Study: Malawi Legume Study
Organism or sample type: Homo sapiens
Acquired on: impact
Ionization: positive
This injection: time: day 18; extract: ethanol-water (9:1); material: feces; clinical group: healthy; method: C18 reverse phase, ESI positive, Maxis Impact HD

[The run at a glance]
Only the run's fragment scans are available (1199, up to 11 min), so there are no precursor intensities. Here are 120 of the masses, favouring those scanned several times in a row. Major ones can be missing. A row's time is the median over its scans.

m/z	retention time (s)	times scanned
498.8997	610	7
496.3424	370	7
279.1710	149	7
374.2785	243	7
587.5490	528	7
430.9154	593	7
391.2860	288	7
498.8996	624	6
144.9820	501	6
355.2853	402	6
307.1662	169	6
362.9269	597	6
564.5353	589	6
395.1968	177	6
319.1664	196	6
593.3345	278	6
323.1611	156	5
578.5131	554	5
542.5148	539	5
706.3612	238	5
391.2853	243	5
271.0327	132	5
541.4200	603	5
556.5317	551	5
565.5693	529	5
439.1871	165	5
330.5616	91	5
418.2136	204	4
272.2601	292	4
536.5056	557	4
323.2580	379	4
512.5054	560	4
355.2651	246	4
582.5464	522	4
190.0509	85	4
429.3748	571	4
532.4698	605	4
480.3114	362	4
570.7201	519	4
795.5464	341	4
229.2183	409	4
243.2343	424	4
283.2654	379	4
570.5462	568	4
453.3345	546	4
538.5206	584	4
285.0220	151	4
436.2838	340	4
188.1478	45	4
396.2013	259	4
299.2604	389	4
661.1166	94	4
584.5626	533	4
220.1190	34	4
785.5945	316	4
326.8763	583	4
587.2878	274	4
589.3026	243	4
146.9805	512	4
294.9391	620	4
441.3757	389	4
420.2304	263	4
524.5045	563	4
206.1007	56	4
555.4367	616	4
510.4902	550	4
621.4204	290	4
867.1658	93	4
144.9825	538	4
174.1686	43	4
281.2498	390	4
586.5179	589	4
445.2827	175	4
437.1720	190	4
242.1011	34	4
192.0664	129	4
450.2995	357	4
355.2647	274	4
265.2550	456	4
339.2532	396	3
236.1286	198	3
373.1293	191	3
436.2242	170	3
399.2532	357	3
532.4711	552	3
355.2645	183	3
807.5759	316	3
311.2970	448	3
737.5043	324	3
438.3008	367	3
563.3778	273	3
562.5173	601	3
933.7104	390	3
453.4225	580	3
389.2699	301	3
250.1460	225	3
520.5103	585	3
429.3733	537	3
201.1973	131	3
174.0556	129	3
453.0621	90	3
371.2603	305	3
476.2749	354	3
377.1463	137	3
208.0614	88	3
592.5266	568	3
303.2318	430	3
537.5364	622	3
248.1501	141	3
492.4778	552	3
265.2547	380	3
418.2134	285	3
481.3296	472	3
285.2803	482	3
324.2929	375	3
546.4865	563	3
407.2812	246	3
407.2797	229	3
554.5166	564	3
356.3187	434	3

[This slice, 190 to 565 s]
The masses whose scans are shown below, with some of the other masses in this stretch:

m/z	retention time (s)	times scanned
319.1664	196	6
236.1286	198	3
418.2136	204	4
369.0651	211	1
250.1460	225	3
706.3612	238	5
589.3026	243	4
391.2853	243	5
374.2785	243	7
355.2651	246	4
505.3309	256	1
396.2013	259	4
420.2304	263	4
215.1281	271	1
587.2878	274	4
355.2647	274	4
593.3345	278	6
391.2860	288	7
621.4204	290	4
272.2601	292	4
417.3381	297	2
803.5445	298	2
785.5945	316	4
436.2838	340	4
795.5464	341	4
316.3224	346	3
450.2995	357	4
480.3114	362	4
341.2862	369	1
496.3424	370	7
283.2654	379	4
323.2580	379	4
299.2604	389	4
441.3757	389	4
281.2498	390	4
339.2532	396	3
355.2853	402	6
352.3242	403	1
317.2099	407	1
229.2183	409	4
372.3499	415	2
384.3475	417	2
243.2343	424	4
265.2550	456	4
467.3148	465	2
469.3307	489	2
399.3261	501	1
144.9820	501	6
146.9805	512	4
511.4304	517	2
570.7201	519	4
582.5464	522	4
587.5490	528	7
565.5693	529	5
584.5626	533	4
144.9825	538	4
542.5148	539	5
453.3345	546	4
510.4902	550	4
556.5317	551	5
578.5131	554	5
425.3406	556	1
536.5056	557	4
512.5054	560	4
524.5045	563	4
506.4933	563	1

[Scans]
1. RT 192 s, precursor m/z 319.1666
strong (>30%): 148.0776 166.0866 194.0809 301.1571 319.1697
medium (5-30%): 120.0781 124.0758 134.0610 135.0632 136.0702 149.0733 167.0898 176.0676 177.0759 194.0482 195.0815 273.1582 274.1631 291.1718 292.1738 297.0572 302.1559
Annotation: Likely formula C17H22N2O4 ([M+H]+, ion C17H23N2O4+). Confidence 0.93.

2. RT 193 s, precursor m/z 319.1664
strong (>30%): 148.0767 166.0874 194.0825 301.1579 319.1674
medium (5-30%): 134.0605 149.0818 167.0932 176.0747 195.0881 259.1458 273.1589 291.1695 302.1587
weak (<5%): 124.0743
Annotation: Likely formula C17H22N2O4 ([M+H]+, ion C17H23N2O4+). Confidence 0.95.

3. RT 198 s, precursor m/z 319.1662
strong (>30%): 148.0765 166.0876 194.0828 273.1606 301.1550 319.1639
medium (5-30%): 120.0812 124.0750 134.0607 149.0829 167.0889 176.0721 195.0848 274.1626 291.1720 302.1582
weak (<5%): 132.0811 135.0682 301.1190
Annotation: Likely formula C17H22N2O4 ([M+H]+, ion C17H23N2O4+). Confidence 0.95.

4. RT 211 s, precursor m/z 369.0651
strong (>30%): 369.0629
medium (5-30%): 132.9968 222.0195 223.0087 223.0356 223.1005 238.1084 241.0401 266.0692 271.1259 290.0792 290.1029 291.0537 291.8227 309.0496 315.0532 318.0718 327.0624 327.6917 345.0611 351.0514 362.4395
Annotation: Precursor loses C6H10O4 to 223.0087. No confident formula. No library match.

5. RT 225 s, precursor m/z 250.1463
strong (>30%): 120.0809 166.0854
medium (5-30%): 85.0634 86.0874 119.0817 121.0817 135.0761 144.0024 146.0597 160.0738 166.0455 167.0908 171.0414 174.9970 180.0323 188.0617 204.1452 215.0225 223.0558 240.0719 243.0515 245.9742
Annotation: Tentative composition C14H20NO3+. A better scan would help confirm this. Confidence 0.81.

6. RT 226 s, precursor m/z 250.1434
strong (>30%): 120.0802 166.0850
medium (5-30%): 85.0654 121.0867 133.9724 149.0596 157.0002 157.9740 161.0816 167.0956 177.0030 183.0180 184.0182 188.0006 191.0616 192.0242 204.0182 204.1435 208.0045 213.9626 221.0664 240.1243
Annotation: Tentative composition C14H20NO3+. Confidence 0.83. Class: Carboxylic acids and derivatives.

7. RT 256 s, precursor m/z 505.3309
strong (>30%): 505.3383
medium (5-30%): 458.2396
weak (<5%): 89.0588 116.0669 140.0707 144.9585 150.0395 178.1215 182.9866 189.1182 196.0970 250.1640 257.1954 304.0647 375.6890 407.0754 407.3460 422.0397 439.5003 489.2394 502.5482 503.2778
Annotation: Tentative composition C24H50NaO9+. Another ion of the same compound would help confirm this.

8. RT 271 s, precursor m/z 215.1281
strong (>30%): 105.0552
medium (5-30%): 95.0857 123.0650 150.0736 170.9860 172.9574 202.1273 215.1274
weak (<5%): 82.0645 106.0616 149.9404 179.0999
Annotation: Tentative composition C11H19O4+. The call may need more than this one scan. Confidence 0.57.

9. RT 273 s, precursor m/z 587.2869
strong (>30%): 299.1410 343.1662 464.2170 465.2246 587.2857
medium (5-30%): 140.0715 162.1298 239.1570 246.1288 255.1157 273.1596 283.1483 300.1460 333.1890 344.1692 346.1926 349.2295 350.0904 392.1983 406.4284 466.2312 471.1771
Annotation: Tentative composition C33H39N4O6+. A better scan would help confirm this. Confidence 0.75.

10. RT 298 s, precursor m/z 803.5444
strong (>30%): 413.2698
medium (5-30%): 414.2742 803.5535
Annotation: The ion is C48H76NaO8+. Confidence 1.00. Class: Steroids and steroid derivatives.

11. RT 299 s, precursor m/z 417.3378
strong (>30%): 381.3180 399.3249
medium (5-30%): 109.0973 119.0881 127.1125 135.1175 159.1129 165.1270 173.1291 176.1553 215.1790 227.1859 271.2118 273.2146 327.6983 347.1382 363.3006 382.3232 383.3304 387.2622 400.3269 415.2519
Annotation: The ion is C27H45O3+. Confidence 0.97.
Candidates for C27H44O3 [M+H]+, with the chance of each:
  0.23 epoxy-7alpha-hydroxycholesterol, CC(CCC1OC1(C)C)C1CCC2C3C(O)C=C4CC(O)CCC4(C)C3CCC12C
  0.13 Secalciferol, C=C1CCC(O)CC1=CC=C1CCCC2(C)C1CCC2C(C)CCC(O)C(C)(C)O
  0.08 Tacalcitol, C=C1C(=CC=C2CCCC3(C)C2CCC3C(C)CCC(O)C(C)C)CC(O)CC1O
  0.56 something else

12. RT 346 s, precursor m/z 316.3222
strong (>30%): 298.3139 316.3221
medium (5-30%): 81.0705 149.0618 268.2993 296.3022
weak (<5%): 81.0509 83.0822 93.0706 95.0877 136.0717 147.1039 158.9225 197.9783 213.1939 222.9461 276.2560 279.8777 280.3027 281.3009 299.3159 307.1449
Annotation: The ion is C19H42NO2+. Confidence 0.95.

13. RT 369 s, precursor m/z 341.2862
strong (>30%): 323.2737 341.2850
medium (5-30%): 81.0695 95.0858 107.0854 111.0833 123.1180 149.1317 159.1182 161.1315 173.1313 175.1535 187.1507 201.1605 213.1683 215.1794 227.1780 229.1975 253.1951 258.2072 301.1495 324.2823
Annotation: The ion is C24H37O+. Confidence 0.91.

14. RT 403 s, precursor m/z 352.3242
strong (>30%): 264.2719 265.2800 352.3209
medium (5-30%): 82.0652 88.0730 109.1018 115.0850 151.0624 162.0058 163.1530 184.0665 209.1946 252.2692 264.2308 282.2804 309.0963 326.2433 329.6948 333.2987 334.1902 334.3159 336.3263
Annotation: Probably Cer 22:1;O2, C22H43NO3, as [M+H-H2O]+. Confidence 0.82.

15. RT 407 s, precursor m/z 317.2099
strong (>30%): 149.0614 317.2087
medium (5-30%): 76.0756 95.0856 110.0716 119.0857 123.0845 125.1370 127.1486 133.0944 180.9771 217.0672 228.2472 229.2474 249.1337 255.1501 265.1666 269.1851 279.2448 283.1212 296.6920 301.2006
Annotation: Low-mass fragments fit 127.1486 C9H19+, 76.0756 C3H10NO+. No confident formula. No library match.

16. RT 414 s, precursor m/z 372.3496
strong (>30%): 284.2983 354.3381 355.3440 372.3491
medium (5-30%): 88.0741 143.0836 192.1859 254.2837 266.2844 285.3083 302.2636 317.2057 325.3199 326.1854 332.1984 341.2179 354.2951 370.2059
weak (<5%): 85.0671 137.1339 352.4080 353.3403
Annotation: Precursor loses H2O to 354.3381. Probably Cer 22:0;O2, C22H45NO3, as [M+H]+. Confidence 0.74.

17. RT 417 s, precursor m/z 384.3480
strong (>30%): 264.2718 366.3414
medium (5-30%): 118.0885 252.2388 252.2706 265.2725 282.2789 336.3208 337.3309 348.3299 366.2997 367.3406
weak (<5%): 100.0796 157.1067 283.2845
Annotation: Low-mass fragments fit 118.0885 C5H12NO2+. Candidate ion formulas, none certain: C23H46NO3+ 0.73. If right, neutral C23H45NO3, [M+H]+. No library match.

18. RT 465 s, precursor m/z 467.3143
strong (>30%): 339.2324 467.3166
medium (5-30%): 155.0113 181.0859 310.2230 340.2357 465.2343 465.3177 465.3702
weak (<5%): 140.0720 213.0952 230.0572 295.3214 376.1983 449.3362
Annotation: Candidate ion formulas, none certain: C25H43N2O6+ 0.09. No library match.

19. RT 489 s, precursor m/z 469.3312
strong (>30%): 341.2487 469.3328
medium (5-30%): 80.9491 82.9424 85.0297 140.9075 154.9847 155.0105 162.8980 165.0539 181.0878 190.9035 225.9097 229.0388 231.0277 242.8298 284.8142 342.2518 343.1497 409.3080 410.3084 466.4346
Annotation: Precursor loses C2H4O2 to 409.3080. Low-mass fragments fit 85.0297 C4H5O2+. No confident formula. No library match.

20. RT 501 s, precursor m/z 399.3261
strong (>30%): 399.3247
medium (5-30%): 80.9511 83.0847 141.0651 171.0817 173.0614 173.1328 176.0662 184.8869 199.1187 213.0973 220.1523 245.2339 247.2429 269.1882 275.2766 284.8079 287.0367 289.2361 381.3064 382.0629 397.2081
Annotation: Tentative composition C27H43O2+. A better scan would help confirm this.

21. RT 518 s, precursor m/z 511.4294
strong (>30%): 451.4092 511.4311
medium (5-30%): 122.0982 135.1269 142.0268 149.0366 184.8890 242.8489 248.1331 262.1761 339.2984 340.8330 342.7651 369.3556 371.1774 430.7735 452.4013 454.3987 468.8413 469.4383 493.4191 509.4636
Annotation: Precursor loses H2O to 493.4191, C2H4O2 to 451.4092. Low-mass fragments fit 122.0982 C8H12N+. Candidate ion formulas, none certain: C33H55N2O2+ 0.47. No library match.

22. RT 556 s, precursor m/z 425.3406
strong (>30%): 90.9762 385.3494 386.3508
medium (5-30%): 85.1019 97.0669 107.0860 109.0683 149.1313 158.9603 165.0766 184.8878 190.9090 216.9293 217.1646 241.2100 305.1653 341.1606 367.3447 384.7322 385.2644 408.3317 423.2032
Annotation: Low-mass fragments fit 97.0669 C6H9O+, 85.1019 C6H13+. No confident formula. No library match.

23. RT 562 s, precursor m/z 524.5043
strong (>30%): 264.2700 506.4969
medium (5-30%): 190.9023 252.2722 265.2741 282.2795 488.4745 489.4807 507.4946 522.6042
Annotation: Level 3: Cer 18:1;O2/15:0 | C33H65NO3 | [M+H]+.

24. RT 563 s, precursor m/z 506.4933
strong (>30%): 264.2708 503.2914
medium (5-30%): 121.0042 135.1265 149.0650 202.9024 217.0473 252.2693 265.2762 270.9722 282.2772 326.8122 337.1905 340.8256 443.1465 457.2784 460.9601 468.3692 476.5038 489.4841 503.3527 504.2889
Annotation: Appears at about the same time as scan 23, and the two masses fit one molecule, C33H65NO3, as [M+H]+ there and [M+H-H2O]+ here. The ion is then C33H64NO2+.

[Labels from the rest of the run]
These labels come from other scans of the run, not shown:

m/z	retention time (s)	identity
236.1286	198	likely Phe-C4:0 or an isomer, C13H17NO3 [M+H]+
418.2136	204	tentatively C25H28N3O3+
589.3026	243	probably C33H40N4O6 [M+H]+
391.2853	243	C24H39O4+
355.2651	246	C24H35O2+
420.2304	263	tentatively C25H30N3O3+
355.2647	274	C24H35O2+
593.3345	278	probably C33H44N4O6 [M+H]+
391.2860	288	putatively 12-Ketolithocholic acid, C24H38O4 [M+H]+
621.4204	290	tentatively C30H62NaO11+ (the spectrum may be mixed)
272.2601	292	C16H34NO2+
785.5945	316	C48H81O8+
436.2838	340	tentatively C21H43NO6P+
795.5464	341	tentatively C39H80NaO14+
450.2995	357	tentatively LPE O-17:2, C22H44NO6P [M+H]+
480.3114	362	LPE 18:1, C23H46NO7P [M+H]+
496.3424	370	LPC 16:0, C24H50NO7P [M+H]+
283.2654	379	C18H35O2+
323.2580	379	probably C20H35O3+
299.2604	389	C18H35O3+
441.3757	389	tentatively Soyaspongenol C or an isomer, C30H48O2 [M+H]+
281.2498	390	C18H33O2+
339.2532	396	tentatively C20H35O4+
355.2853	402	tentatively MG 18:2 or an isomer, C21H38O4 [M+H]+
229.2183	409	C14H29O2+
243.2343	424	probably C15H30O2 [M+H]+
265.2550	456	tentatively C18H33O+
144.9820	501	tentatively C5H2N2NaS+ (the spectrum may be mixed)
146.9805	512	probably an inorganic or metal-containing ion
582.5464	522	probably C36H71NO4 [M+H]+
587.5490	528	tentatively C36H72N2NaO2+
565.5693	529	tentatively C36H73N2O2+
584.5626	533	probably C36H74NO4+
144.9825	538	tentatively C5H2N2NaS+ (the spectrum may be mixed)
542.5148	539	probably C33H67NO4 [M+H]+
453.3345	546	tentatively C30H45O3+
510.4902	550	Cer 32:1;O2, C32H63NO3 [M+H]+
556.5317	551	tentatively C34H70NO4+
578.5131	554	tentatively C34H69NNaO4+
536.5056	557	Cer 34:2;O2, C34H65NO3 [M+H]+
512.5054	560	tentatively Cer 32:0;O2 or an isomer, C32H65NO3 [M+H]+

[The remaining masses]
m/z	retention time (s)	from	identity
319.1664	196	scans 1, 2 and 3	probably C17H22N2O4 [M+H]+
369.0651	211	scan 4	unknown
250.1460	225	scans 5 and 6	tentatively C14H20NO3+
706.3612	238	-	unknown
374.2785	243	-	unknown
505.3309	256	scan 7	tentatively C24H50NaO9+
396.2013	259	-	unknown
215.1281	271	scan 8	tentatively C11H19O4+
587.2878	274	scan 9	tentatively C33H39N4O6+
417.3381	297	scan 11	C27H45O3+
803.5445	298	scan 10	C48H76NaO8+
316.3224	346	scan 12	C19H42NO2+
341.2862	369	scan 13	C24H37O+
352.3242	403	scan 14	likely Cer 22:1;O2, C22H43NO3 [M+H-H2O]+
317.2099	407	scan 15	unknown
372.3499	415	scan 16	likely Cer 22:0;O2, C22H45NO3 [M+H]+
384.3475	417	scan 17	unknown
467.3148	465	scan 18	unknown
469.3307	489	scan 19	unknown
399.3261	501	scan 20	tentatively C27H43O2+
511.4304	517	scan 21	unknown
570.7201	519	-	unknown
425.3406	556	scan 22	unknown
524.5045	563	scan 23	Cer 18:1;O2/15:0, C33H65NO3 [M+H]+
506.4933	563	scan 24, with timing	probably [M+H-H2O]+ of the molecule that gives 524.5045 (Cer 18:1;O2/15:0)

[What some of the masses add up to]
- At 563 s, 2 masses probably come from one molecule, Cer 18:1;O2/15:0 (C33H65NO3): 524.5045 [M+H]+ and 506.4933 [M+H-H2O]+.